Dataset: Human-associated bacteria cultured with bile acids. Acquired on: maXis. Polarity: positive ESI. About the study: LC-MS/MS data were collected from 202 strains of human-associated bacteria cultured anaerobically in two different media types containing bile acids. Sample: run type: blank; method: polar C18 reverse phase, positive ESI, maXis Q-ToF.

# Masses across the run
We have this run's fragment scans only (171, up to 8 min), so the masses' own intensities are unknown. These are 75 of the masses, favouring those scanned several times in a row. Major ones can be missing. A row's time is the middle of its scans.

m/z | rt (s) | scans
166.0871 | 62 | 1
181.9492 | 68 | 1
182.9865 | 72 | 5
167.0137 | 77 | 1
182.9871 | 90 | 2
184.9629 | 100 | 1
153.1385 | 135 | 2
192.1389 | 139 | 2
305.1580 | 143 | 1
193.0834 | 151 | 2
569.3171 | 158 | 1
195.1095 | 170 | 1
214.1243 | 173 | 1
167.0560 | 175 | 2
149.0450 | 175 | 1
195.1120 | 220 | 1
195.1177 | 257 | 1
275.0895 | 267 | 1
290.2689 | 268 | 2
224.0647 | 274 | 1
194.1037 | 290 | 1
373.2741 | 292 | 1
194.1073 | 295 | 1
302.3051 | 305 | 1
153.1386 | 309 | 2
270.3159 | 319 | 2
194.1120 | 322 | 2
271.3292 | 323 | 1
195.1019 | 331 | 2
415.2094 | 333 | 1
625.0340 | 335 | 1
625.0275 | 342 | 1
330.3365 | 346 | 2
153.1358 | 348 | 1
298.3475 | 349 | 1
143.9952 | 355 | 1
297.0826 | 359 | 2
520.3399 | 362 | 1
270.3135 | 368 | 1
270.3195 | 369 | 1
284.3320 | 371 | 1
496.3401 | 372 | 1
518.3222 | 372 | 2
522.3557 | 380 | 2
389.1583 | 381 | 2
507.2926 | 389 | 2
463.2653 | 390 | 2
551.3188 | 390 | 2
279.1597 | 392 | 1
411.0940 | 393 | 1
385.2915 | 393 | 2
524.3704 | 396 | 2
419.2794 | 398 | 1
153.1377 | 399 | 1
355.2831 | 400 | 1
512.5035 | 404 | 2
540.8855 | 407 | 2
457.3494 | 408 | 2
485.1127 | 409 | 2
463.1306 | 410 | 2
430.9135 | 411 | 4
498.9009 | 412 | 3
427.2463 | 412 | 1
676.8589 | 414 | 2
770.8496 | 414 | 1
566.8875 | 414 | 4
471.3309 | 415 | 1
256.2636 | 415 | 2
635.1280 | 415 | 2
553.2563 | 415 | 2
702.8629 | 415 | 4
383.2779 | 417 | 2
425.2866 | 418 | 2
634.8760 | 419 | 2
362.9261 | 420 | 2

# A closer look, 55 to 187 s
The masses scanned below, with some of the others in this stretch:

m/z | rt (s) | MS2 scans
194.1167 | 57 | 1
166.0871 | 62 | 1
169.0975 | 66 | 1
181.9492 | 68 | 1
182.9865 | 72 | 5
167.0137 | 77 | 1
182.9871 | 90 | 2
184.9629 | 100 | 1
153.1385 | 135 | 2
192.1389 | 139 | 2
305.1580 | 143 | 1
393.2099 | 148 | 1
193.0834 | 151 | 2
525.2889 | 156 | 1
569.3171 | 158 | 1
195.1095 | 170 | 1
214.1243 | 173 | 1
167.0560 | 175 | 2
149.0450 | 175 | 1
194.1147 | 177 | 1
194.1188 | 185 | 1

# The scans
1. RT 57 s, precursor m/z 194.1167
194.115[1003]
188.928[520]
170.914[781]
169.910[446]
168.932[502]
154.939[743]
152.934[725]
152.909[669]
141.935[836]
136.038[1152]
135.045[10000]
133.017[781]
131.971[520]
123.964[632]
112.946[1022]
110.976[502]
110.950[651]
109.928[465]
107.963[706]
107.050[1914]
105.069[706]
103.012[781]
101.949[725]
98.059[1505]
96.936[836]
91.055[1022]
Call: The ion is C11H16NO2+. A better scan would help confirm this.

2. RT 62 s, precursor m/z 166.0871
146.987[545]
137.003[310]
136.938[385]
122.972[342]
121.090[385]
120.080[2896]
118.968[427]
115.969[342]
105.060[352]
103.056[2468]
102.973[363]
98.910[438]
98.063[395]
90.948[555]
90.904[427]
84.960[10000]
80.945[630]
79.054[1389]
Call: Ion formula probably C9H12NO2+. A better scan would help confirm this. Much of the strong signal is not assigned to this ion.

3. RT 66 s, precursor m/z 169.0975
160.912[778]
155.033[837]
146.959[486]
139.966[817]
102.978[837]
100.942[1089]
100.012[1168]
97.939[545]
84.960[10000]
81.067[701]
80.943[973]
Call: Likely formula C8H12N2O2 ([M+H]+, ion C8H13N2O2+). Much of the strong signal is not assigned to this ion.

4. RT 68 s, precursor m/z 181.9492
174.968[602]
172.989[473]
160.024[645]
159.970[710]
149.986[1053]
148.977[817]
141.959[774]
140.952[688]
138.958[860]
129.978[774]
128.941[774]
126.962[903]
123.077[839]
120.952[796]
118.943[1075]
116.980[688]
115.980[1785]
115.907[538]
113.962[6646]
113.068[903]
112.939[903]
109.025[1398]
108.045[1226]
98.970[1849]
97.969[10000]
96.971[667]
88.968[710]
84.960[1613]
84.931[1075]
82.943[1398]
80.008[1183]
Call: Reads as inorganic or metal-containing ion.

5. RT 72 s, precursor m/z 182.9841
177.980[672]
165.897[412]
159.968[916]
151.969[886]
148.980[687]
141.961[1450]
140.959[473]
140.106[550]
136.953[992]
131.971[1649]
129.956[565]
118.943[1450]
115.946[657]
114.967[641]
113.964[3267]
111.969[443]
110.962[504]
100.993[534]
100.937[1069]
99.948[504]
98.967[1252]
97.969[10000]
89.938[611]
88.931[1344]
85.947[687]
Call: Reads as inorganic or metal-containing ion.

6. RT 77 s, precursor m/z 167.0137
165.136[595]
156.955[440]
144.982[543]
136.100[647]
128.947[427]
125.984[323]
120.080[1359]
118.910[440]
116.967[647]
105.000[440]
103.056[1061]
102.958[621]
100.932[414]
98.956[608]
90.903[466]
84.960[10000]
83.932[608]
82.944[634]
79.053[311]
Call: Reads as inorganic or metal-containing ion.

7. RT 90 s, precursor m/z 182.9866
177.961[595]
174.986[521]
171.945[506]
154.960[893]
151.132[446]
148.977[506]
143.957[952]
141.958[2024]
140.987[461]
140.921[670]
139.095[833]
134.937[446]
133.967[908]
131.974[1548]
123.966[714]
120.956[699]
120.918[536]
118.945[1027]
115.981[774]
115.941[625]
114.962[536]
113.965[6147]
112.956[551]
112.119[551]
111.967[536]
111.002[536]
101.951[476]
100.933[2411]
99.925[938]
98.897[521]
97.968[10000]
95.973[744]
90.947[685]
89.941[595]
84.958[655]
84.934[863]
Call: Reads as inorganic or metal-containing ion.

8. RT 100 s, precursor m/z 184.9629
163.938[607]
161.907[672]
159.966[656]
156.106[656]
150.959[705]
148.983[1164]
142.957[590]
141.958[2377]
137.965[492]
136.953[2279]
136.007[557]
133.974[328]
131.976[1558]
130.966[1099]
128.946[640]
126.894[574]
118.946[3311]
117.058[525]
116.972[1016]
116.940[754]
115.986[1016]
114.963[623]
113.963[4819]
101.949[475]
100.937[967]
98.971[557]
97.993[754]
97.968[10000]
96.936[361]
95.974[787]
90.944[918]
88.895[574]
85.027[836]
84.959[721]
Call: Reads as inorganic or metal-containing ion.

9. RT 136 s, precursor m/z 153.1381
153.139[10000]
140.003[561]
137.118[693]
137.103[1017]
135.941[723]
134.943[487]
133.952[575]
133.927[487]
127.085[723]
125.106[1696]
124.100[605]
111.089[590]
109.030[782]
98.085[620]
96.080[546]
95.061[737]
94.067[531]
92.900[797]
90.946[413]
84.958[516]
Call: The ion is C9H17N2+. A better scan would help confirm this.

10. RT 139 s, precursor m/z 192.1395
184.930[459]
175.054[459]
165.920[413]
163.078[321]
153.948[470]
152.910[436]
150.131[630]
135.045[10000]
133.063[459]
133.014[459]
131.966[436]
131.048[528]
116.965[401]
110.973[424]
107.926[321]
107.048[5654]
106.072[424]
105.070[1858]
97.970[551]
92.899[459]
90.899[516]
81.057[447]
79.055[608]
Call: The ion is C12H18NO+. A better scan would help confirm this. Much of the strong signal is not assigned to this ion.

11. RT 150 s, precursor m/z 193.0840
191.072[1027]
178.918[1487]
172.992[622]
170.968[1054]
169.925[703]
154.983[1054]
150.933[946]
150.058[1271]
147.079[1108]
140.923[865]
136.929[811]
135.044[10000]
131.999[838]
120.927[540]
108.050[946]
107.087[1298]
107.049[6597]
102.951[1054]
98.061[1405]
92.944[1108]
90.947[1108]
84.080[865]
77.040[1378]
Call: Ion formula probably C9H14NaO3+. A better scan would help confirm this.

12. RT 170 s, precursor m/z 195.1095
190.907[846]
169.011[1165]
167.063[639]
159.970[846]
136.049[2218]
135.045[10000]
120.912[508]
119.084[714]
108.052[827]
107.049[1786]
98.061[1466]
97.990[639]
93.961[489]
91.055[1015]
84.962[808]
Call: No formula scored well. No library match.

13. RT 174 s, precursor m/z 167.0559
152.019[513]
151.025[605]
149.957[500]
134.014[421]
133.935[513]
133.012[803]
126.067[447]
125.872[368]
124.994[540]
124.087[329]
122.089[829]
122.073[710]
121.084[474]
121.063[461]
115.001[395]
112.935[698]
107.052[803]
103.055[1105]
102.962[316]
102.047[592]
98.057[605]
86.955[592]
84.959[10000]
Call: Ion formula probably C5H11O6+. A better scan would help confirm this. Much of the strong signal is not assigned to this ion.

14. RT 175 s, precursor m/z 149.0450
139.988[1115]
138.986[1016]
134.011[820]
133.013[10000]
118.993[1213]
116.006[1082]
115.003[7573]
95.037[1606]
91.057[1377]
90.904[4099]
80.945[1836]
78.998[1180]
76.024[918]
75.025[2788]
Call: Likely aluminium adduct ion: AlC4H12NOS+.

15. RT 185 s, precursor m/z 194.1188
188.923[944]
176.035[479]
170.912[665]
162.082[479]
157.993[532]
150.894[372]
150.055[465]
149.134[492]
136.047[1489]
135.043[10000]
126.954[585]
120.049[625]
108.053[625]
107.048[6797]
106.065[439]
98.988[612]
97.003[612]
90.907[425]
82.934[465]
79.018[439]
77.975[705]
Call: Ion formula probably C11H16NO2+. A better scan would help confirm this.
Annotated peaks: m/z 150.055 C8H8NO2+ loss of C3H8; m/z 135.043 C8H7O2+ loss of C3H9N; m/z 107.048 C7H7O+ loss of C4H9NO; m/z 106.065 C7H8N+ loss of C4H8O2; m/z 79.018 C5H3O+ loss of C6H13NO

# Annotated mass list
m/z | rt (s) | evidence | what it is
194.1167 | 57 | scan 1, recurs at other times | probably C11H16NO2+ (perhaps background, or a peak's tail)
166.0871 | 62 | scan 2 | tentatively C9H12NO2+ (the spectrum may be mixed)
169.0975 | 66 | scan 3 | probably C8H12N2O2 [M+H]+ (the spectrum may be mixed)
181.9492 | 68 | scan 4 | probably an inorganic or metal-containing ion
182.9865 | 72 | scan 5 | probably an inorganic or metal-containing ion
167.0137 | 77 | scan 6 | probably an inorganic or metal-containing ion
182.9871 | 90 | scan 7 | probably an inorganic or metal-containing ion
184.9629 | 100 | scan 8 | probably an inorganic or metal-containing ion
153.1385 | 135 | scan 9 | probably C9H17N2+
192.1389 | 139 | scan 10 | probably C12H18NO+ (the spectrum may be mixed)
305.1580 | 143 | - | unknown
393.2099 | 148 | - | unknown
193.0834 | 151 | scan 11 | tentatively C9H14NaO3+
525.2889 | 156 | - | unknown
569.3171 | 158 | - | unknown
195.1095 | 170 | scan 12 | unknown
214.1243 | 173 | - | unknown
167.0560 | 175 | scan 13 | tentatively C5H11O6+ (the spectrum may be mixed)
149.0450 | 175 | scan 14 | probably an aluminium adduct ion
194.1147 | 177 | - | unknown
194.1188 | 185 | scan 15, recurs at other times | tentatively C11H16NO2+ (perhaps background, or a peak's tail)